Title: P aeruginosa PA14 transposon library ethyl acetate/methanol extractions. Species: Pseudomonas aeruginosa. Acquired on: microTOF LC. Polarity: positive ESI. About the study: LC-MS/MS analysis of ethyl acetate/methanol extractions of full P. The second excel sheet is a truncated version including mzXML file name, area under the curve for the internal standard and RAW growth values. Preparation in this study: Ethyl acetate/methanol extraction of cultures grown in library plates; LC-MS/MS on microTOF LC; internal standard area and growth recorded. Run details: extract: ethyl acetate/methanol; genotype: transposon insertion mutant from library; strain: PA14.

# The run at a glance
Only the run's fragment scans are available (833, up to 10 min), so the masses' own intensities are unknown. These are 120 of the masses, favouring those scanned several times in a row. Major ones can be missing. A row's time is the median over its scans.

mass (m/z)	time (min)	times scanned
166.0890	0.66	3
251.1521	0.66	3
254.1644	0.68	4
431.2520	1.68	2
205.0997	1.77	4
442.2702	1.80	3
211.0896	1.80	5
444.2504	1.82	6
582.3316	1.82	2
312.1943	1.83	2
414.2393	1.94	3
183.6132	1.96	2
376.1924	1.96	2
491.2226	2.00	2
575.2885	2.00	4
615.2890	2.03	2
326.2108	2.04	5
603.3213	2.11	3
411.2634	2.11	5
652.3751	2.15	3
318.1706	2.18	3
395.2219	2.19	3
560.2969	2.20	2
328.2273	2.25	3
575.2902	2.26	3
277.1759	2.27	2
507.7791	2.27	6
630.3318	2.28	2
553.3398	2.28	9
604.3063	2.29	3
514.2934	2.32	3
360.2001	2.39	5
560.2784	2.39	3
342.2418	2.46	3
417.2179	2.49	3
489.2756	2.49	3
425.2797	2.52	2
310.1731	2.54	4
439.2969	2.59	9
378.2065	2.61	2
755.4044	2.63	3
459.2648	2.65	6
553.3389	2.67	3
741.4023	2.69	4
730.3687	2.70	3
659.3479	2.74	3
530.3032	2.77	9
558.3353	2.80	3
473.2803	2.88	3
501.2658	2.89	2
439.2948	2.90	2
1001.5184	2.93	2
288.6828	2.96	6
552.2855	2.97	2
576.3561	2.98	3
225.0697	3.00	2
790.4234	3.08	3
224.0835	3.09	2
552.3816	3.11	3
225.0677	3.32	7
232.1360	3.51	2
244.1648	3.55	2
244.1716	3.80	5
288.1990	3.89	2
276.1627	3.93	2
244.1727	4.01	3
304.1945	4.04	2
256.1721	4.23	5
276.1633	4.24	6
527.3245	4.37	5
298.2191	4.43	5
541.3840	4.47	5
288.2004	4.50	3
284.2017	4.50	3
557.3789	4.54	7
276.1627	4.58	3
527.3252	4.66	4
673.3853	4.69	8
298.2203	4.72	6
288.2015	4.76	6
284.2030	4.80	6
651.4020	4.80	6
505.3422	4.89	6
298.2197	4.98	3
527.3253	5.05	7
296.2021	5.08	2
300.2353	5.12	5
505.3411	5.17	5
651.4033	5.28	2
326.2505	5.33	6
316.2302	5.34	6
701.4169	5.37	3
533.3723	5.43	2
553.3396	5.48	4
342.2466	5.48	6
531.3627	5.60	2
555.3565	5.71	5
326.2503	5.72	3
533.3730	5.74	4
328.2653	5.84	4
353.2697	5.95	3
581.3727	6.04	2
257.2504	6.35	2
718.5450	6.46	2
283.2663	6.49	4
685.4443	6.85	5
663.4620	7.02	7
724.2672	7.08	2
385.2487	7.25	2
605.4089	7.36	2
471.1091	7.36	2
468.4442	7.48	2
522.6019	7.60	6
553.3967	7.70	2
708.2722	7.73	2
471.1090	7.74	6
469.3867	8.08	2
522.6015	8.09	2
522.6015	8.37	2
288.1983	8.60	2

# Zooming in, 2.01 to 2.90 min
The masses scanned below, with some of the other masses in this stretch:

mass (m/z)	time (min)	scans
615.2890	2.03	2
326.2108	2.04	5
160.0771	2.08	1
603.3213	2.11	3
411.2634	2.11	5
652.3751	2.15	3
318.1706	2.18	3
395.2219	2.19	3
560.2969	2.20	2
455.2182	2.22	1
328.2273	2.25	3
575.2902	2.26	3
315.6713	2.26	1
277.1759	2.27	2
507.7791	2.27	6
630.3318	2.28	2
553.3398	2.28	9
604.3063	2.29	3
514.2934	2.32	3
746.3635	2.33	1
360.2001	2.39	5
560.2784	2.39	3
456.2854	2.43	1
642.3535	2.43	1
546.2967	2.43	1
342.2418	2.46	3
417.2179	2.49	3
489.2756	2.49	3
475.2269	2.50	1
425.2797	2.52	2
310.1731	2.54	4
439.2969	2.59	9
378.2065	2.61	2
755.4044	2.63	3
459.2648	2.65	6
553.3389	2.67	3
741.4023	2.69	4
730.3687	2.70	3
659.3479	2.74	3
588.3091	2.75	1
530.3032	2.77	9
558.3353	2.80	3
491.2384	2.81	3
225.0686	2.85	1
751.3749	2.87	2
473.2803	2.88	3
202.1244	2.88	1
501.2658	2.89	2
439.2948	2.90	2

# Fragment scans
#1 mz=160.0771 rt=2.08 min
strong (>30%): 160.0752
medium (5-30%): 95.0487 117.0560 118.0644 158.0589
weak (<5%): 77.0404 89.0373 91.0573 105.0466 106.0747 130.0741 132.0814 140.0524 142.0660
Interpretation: Likely formula C10H9NO ([M+H]+, ion C10H10NO+).
Peak formulas, by exact mass:
  77.0404: C6H5+ loss of C4H5NO
  89.0373: C7H5+ loss of C3H5NO
  95.0487: C6H7O+ loss of C4H3N
  118.0644: C8H8N+ loss of C2H2O
  132.0814: C9H10N+ loss of CO
  142.0660: C10H8N+ loss of H2O
  160.0752: precursor
Ranked candidates for C10H9NO [M+H]+:
  Hydroxymethylquinoline, Cc1cc(O)c2ccccc2n1: 13%
  something else: 87%

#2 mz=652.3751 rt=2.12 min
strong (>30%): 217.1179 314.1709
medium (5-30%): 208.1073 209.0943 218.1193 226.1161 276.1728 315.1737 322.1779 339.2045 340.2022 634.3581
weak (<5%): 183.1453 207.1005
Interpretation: Likely formula C30H49N7O9 ([M+H]+, ion C30H50N7O9+). Likely class: Polypeptides.
Peak formulas, by exact mass:
  208.1073: C10H14N3O2+
  634.3581: C30H48N7O8+ loss of H2O
Ranked candidates for C30H49N7O9 [M+H]+:
  CC(C)CC(NC(=O)C1CCCN1C(=O)C(N)CCC(N)=O)C(=O)N1CCCC1C(=O)N1CCCC1C(=O)NC(C(=O)O)C(C)O (in silico): 13%
  something else: 87%

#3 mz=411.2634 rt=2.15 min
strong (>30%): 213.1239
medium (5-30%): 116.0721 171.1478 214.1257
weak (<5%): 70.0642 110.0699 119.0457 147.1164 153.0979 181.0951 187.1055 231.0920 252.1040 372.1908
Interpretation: [M+H]+ of C20H34N4O5; probably CC(C)C(N)C(=O)NC(C(=O)N1CCCC1C(=O)N1CCCC1C(=O)O)C(C)C or a near isomer. Likely class: Polypeptides.
Peak formulas, by exact mass:
  116.0721: C5H10NO2+
  171.1478: C9H19N2O+
  213.1239: C10H17N2O3+

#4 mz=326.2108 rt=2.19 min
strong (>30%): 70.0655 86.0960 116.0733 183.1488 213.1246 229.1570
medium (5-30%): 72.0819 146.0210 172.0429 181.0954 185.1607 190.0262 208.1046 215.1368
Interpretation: Likely formula C16H27N3O4 ([M+H]+, ion C16H28N3O4+). A better scan would help confirm this.
Peak formulas, by exact mass:
  70.0655: C4H8N+
  72.0819: C4H10N+
  86.0960: C5H12N+
  146.0210: C3H4N3O4+
  181.0954: C9H13N2O2+
  183.1488: C10H19N2O+
  213.1246: C10H17N2O3+
  215.1368: C10H19N2O3+
Ranked candidates for C16H27N3O4 [M+H]+:
  Ile-Pro-Pro, CCC(C)C(N)C(=O)N1CCCC1C(=O)N1CCCC1C(=O)O: 25%
  Leu-Pro-Pro, CC(C)CC(N)C(=O)N1CCCC1C(=O)N1CCCC1C(=O)O: 24%
  something else: 51%

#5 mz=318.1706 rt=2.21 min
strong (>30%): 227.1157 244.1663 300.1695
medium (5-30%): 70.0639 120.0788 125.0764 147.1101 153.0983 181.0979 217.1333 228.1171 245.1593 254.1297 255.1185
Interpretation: Best ion formula, uncertain: C18H24NO4+. A better scan would help confirm this. Some main peaks are unassigned, so the spectrum may be mixed.

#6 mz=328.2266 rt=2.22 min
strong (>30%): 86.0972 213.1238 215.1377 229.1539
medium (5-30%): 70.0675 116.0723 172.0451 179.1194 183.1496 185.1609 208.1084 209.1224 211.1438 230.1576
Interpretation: Best ion formula, uncertain: C16H30N3O4+. A better scan would help confirm this.
Peak formulas, by exact mass:
  86.0972: C5H12N+
  116.0723: C5H10NO2+
  179.1194: C10H15N2O+
  183.1496: C10H19N2O+
  211.1438: C11H19N2O2+
  213.1238: C10H17N2O3+
  215.1377: C10H19N2O3+
  229.1539: C11H21N2O3+ loss of C5H9NO
Ranked candidates for C16H29N3O4 [M+H]+:
  Diprotin B, CC(C)CC(NC(=O)C1CCCN1C(=O)C(N)C(C)C)C(=O)O: 16%
  CCC(C)C(NC(=O)C1CCCN1C(=O)C(N)C(C)C)C(=O)O: 16%
  Ile-Pro-Val, CCC(C)C(N)C(=O)N1CCCC1C(=O)NC(C(=O)O)C(C)C: 7%
  something else: 61%

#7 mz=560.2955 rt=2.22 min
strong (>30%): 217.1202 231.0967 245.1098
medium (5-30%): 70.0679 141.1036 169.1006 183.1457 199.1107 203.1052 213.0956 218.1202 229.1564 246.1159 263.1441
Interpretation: Likely formula C24H41N5O10 ([M+H]+, ion C24H42N5O10+). Likely class: Polypeptides. A better scan would help confirm this.
Peak formulas, by exact mass:
  141.1036: C7H13N2O+
  169.1006: C13H13+
  199.1107: C14H15O+
  213.0956: C7H17O7+
  231.0967: C9H15N2O5+
  263.1441: C19H19O+
Ranked candidates for C24H41N5O10 [M+H]+:
  CCC(C)C(NC(=O)C(CCC(=O)O)NC(=O)C(N)C(C)O)C(=O)N1CCCC1C(=O)NC(C(=O)O)C(C)O (in silico): 11%
  CC(C)CC(NC(=O)C(CCC(=O)O)NC(=O)C(N)C(C)O)C(=O)N1CCCC1C(=O)NC(C(=O)O)C(C)O (in silico): 7%
  something else: 82%

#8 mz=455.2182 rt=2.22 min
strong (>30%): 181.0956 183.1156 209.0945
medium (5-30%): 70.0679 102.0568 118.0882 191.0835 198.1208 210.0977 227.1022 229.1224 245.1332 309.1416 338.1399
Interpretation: Likely formula C20H30N4O8 ([M+H]+, ion C20H31N4O8+). A better scan would help confirm this.
Peak formulas, by exact mass:
  102.0568: C4H8NO2+
  181.0956: C9H13N2O2+
  183.1156: C14H15+
  227.1022: C10H15N2O4+
  229.1224: C15H17O2+
Ranked candidates for C20H30N4O8 [M+H]+:
  CC(C)C(NC(=O)C1CCCN1C(=O)C(CCC(=O)O)NC(=O)C1CCC(=O)N1)C(=O)O (in silico): 18%
  something else: 82%

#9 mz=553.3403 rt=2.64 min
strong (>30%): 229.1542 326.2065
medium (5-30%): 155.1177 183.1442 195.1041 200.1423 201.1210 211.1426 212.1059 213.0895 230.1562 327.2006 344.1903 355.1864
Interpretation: Tentatively CCC(C)C(NC(=O)C(N)CC(N)=O)C(=O)N1CCCC1C(=O)N1CCCC1C(=O)NC(CC(C)C)C(=O)O or a related isomer (C26H44N6O7, [M+H]+). Likely class: Polypeptides. A better scan would help confirm this.
Peak formulas, by exact mass:
  155.1177: C8H15N2O+
  200.1423: C14H18N+
  212.1059: C14H14NO+
  229.1542: C11H21N2O3+
  344.1903: C14H26N5O5+
  355.1864: C17H27N2O6+
Ranked candidates for C26H44N6O7 [M+H]+:
  CCC(C)C(NC(=O)C(N)CC(N)=O)C(=O)N1CCCC1C(=O)N1CCCC1C(=O)NC(CC(C)C)C(=O)O: 28%
  CCC(C)C(NC(=O)C1CCCN1C(=O)C1CCCN1C(=O)C(NC(=O)C(N)CC(N)=O)C(C)CC)C(=O)O (in silico): 8%
  something else: 64%

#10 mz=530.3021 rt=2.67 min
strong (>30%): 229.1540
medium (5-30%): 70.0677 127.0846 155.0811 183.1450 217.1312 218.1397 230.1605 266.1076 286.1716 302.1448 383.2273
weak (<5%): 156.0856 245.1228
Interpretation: Tentatively CCC(C)C(NC(=O)C1CCCN1C(=O)CNC(=O)C1CCCN1C(=O)C(N)Cc1ccccc1)C(=O)O or a related isomer (C27H39N5O6, [M+H]+). Likely class: Polypeptides. A better scan would help confirm this.
Peak formulas, by exact mass:
  155.0811: C7H11N2O2+
  229.1540: C11H21N2O3+
  230.1605: C9H20N5O2+
  245.1228: C9H17N4O4+
  266.1076: C7H16N5O6+
  286.1716: C8H24N5O6+
  302.1448: C11H20N5O5+
Ranked candidates for C27H39N5O6 [M+H]+:
  CCC(C)C(NC(=O)C1CCCN1C(=O)CNC(=O)C1CCCN1C(=O)C(N)Cc1ccccc1)C(=O)O: 33%
  CC(C)CC(NC(=O)C1CCCN1C(=O)CNC(=O)C1CCCN1C(=O)C(N)Cc1ccccc1)C(=O)O (in silico): 7%
  CCC(C)C(NC(=O)C1CCCN1C(=O)C(Cc1ccccc1)NC(=O)C1CCCN1C(=O)CN)C(=O)O: 3%
  something else: 57%

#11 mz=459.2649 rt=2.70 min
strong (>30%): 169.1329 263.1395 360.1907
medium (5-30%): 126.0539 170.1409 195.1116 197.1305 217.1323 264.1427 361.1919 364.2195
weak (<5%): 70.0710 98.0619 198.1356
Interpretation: Likely formula C24H34N4O5 ([M+H]+, ion C24H35N4O5+). A better scan would help confirm this.
Peak formulas, by exact mass:
  98.0619: C5H8NO+
  126.0539: C6H8NO2+
  169.1329: C9H17N2O+
  195.1116: C10H15N2O2+
  217.1323: C13H17N2O+
  263.1395: C14H19N2O3+
  360.1907: C19H26N3O4+ loss of C5H9NO
  364.2195: C19H30N3O4+ loss of C5H5NO
Ranked candidates for C24H34N4O5 [M+H]+:
  CC(C)C(N)C(=O)N1CCCC1C(=O)N1CCCC1C(=O)NC(Cc1ccccc1)C(=O)O (in silico): 8%
  CC(C)C(N)C(=O)N1CCCC1C(=O)NC(Cc1ccccc1)C(=O)N1CCCC1C(=O)O (in silico): 3%
  CC(C)C(NC(=O)C1CCCN1)C(=O)N1CCCC1C(=O)NC(Cc1ccccc1)C(=O)O (in silico): 3%
  something else: 86%

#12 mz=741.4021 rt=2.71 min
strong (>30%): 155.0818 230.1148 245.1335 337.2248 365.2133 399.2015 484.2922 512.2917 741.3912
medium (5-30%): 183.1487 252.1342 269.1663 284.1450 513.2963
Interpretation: Tentatively CCC(C)C(NC(=O)C1CCCN1C(=O)CNC(=O)C1CCCN1C(=O)C(N)Cc1ccccc1)C(=O)N1CCCC1C(=O)NC(CC(N)=O)C(=O)O or a related isomer (C36H52N8O9, [M+H]+).
Peak formulas, by exact mass:
  155.0818: C7H11N2O2+
  183.1487: C10H19N2O+
  252.1342: C12H18N3O3+
  741.3912: precursor

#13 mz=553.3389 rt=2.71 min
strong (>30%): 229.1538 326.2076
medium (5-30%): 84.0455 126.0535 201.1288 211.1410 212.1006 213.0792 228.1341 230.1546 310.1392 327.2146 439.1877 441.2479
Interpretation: Tentatively CCC(C)C(NC(=O)C(N)CC(N)=O)C(=O)N1CCCC1C(=O)N1CCCC1C(=O)NC(CC(C)C)C(=O)O or a related isomer (C26H44N6O7, [M+H]+). A better scan would help confirm this.
Peak formulas, by exact mass:
  84.0455: C4H6NO+
  201.1288: C14H17O+
  211.1410: C6H19N4O4+
  228.1341: C10H18N3O3+
  229.1538: C11H21N2O3+
Ranked candidates for C26H44N6O7 [M+H]+:
  CCC(C)C(NC(=O)C(N)CC(N)=O)C(=O)N1CCCC1C(=O)N1CCCC1C(=O)NC(CC(C)C)C(=O)O: 25%
  CCC(C)C(NC(=O)C1CCCN1C(=O)C1CCCN1C(=O)C(NC(=O)C(N)CC(N)=O)C(C)CC)C(=O)O (in silico): 7%
  something else: 68%

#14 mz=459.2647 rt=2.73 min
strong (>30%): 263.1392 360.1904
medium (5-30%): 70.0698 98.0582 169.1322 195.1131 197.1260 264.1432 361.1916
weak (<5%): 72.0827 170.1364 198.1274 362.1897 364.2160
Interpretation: Likely formula C24H34N4O5 ([M+H]+, ion C24H35N4O5+). Likely class: Polypeptides. A better scan would help confirm this.
Peak formulas, by exact mass:
  169.1322: C9H17N2O+
  195.1131: C10H15N2O2+
  197.1260: C5H17N4O4+
  263.1392: C14H19N2O3+
  360.1904: C19H26N3O4+ loss of C5H9NO
Ranked candidates for C24H34N4O5 [M+H]+:
  CC(C)C(N)C(=O)N1CCCC1C(=O)N1CCCC1C(=O)NC(Cc1ccccc1)C(=O)O (in silico): 16%
  something else: 84%

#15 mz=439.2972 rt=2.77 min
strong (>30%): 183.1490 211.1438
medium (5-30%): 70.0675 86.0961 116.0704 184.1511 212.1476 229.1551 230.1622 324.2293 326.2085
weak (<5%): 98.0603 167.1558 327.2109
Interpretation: Likely formula C22H38N4O5 ([M+H]+, ion C22H39N4O5+). Likely class: Polypeptides. A better scan would help confirm this.
Peak formulas, by exact mass:
  86.0961: C5H12N+
  98.0603: C5H8NO+
  116.0704: C5H10NO2+
  183.1490: C10H19N2O+
  211.1438: C11H19N2O2+
  229.1551: C11H21N2O3+
  324.2293: C17H30N3O3+

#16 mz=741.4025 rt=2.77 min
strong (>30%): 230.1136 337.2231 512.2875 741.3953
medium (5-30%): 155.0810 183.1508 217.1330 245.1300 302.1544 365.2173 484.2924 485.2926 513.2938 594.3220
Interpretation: Tentatively CCC(C)C(NC(=O)C1CCCN1C(=O)CNC(=O)C1CCCN1C(=O)C(N)Cc1ccccc1)C(=O)N1CCCC1C(=O)NC(CC(N)=O)C(=O)O or a related isomer (C36H52N8O9, [M+H]+). A better scan would help confirm this.
Peak formulas, by exact mass:
  155.0810: C7H11N2O2+
  183.1508: C10H19N2O+
  217.1330: C13H17N2O+
  741.3953: precursor

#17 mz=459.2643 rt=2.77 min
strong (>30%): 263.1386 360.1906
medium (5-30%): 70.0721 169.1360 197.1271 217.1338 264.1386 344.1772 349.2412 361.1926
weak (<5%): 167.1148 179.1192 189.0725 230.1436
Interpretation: Likely formula C24H34N4O5 ([M+H]+, ion C24H35N4O5+). Likely class: Polypeptides. A better scan would help confirm this.
Peak formulas, by exact mass:
  167.1148: C4H15N4O3+
  179.1192: C10H15N2O+
  197.1271: C10H17N2O2+
  217.1338: C13H17N2O+
  263.1386: C14H19N2O3+
  264.1386: C18H18NO+
  344.1772: C22H22N3O+
  360.1906: C19H26N3O4+ loss of C5H9NO
Ranked candidates for C24H34N4O5 [M+H]+:
  CC(C)C(N)C(=O)N1CCCC1C(=O)N1CCCC1C(=O)NC(Cc1ccccc1)C(=O)O (in silico): 16%
  something else: 84%

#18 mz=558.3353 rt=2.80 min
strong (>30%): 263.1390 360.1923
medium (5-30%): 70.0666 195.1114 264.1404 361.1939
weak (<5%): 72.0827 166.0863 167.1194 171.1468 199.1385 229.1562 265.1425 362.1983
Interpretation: [M+H]+ of C29H43N5O6; probably CC(C)C(N)C(=O)NC(C(=O)N1CCCC1C(=O)N1CCCC1C(=O)NC(Cc1ccccc1)C(=O)O)C(C)C or a near isomer. Likely class: Polypeptides.
Peak formulas, by exact mass:
  70.0666: C4H8N+
  166.0863: C9H12NO2+
  263.1390: C14H19N2O3+
  360.1923: C19H26N3O4+

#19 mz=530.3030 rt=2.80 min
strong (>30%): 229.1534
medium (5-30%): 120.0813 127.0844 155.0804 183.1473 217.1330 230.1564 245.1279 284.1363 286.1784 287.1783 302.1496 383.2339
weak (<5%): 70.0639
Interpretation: Tentatively CCC(C)C(NC(=O)C1CCCN1C(=O)C(Cc1ccccc1)NC(=O)C1CCCN1C(=O)CN)C(=O)O or a related isomer (C27H39N5O6, [M+H]+). Likely class: Polypeptides.
Peak formulas, by exact mass:
  70.0639: C4H8N+
  120.0813: C8H10N+
  155.0804: C7H11N2O2+
  217.1330: C13H17N2O+
  229.1534: C11H21N2O3+
  245.1279: C14H17N2O2+
  302.1496: C16H20N3O3+
  383.2339: C23H31N2O3+
Ranked candidates for C27H39N5O6 [M+H]+:
  CCC(C)C(NC(=O)C1CCCN1C(=O)C(Cc1ccccc1)NC(=O)C1CCCN1C(=O)CN)C(=O)O: 22%
  CC(C)CC(NC(=O)C1CCCN1C(=O)C(Cc1ccccc1)NC(=O)C1CCCN1C(=O)CN)C(=O)O: 17%
  CCC(C)C(NC(=O)C1CCCN1C(=O)C(Cc1ccccc1)NC(=O)CNC(=O)C1CCCN1)C(=O)O (in silico): 3%
  something else: 58%

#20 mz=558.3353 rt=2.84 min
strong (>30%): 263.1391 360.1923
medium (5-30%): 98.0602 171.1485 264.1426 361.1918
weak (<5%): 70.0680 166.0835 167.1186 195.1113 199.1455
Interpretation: [M+H]+ of C29H43N5O6; probably CC(C)C(N)C(=O)NC(C(=O)N1CCCC1C(=O)N1CCCC1C(=O)NC(Cc1ccccc1)C(=O)O)C(C)C or a near isomer. Likely class: Polypeptides.
Peak formulas, by exact mass:
  98.0602: C5H8NO+
  171.1485: C9H19N2O+
  199.1455: C10H19N2O2+
  263.1391: C14H19N2O3+
  360.1923: C19H26N3O4+

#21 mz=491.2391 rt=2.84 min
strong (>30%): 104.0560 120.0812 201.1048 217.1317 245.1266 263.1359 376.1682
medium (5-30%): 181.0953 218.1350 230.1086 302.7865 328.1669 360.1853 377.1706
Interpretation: Best ion formula, uncertain: C24H35N4O5S+. A better scan would help confirm this.
Peak formulas, by exact mass:
  120.0812: C8H10N+
  181.0953: C9H13N2O2+
  201.1048: C9H17N2OS+
  360.1853: C17H30NO5S+

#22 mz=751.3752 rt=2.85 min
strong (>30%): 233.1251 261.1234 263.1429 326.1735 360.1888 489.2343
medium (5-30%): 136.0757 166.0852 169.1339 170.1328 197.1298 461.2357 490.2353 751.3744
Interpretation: [M+H]+ of C38H50N6O10; probably CC(C)C(NC(=O)C1CCCN1C(=O)C(N)Cc1ccc(O)cc1)C(=O)NC(CCC(=O)O)C(=O)N1CCCC1C(=O)NC(Cc1ccccc1)C(=O)O or a near isomer.
Peak formulas, by exact mass:
  136.0757: C8H10NO+
  166.0852: C9H12NO2+
  169.1339: C9H17N2O+
  197.1298: C10H17N2O2+
  233.1251: C8H17N4O4+
  261.1234: C14H17N2O3+
  263.1429: C19H19O+
  751.3744: precursor

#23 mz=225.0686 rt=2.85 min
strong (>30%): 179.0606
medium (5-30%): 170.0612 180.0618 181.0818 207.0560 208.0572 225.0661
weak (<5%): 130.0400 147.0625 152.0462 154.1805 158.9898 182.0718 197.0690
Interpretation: Likely phenazine-1-carboxylic acid, O=C(O)c1cccc2nc3ccccc3nc12 (C13H8N2O2, [M+H]+). A better scan would help confirm this.
Peak formulas, by exact mass:
  170.0612: C11H8NO+ loss of C2HNO
  179.0606: C12H7N2+ loss of CH2O2
  197.0690: C12H9N2O+ loss of CO
  207.0560: C13H7N2O+ loss of H2O
  225.0661: precursor
Ranked candidates for C13H8N2O2 [M+H]+:
  phenazine-1-carboxylic acid, O=C(O)c1cccc2nc3ccccc3nc12: 80%
  something else: 20%

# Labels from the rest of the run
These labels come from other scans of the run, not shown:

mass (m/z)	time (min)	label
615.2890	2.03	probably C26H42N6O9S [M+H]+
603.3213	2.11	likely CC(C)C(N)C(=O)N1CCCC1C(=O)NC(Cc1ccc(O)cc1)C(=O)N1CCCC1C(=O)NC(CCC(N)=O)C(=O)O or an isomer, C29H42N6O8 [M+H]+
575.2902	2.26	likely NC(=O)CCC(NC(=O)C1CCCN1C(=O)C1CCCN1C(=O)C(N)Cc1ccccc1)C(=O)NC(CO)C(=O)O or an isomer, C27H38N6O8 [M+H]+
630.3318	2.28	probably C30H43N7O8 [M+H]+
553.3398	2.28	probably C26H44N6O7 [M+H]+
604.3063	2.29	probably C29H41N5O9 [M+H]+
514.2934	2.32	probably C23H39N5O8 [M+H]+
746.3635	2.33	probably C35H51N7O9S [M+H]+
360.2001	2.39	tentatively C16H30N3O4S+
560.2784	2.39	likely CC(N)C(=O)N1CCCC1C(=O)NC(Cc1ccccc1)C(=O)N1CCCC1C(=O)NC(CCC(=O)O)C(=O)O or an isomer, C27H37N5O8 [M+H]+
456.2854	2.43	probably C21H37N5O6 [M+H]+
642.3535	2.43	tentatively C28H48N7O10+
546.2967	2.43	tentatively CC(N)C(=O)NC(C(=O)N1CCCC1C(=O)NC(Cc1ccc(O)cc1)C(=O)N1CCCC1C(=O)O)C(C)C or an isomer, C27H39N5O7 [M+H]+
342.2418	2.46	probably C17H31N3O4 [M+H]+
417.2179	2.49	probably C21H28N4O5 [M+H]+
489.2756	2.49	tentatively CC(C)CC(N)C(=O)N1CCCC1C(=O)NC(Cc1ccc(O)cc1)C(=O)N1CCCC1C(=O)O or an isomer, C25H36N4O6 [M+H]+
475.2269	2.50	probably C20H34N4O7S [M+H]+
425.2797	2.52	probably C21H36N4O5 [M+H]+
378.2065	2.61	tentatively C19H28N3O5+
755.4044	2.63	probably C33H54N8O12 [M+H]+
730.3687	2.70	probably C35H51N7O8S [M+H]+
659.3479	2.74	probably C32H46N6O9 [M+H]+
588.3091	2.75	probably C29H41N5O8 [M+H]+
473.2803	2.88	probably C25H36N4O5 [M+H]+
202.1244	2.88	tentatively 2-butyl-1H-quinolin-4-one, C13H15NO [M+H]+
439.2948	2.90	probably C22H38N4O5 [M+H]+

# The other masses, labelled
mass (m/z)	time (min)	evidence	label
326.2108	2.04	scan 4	probably C16H27N3O4 [M+H]+
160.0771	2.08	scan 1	probably C10H9NO [M+H]+
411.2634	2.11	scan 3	likely CC(C)C(N)C(=O)NC(C(=O)N1CCCC1C(=O)N1CCCC1C(=O)O)C(C)C or an isomer, C20H34N4O5 [M+H]+
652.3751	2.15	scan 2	probably C30H49N7O9 [M+H]+
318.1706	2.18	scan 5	tentatively C18H24NO4+ (the spectrum may be mixed)
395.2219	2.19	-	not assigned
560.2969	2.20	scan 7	probably C24H41N5O10 [M+H]+
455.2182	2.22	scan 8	probably C20H30N4O8 [M+H]+
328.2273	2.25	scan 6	tentatively C16H30N3O4+
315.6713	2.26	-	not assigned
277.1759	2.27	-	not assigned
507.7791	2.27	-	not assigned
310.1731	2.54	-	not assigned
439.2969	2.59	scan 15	probably C22H38N4O5 [M+H]+
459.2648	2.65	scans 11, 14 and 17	probably C24H34N4O5 [M+H]+
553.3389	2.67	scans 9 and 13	tentatively CCC(C)C(NC(=O)C(N)CC(N)=O)C(=O)N1CCCC1C(=O)N1CCCC1C(=O)NC(CC(C)C)C(=O)O or an isomer, C26H44N6O7 [M+H]+
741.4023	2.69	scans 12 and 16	tentatively CCC(C)C(NC(=O)C1CCCN1C(=O)CNC(=O)C1CCCN1C(=O)C(N)Cc1ccccc1)C(=O)N1CCCC1C(=O)NC(CC(N)=O)C(=O)O or an isomer, C36H52N8O9 [M+H]+
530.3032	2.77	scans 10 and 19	tentatively CCC(C)C(NC(=O)C1CCCN1C(=O)CNC(=O)C1CCCN1C(=O)C(N)Cc1ccccc1)C(=O)O or an isomer, C27H39N5O6 [M+H]+
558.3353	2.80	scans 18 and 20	likely CC(C)C(N)C(=O)NC(C(=O)N1CCCC1C(=O)N1CCCC1C(=O)NC(Cc1ccccc1)C(=O)O)C(C)C or an isomer, C29H43N5O6 [M+H]+
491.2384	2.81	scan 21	tentatively C24H35N4O5S+
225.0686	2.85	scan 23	likely phenazine-1-carboxylic acid, C13H8N2O2 [M+H]+
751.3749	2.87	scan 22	likely CC(C)C(NC(=O)C1CCCN1C(=O)C(N)Cc1ccc(O)cc1)C(=O)NC(CCC(=O)O)C(=O)N1CCCC1C(=O)NC(Cc1ccccc1)C(=O)O or an isomer, C38H50N6O10 [M+H]+
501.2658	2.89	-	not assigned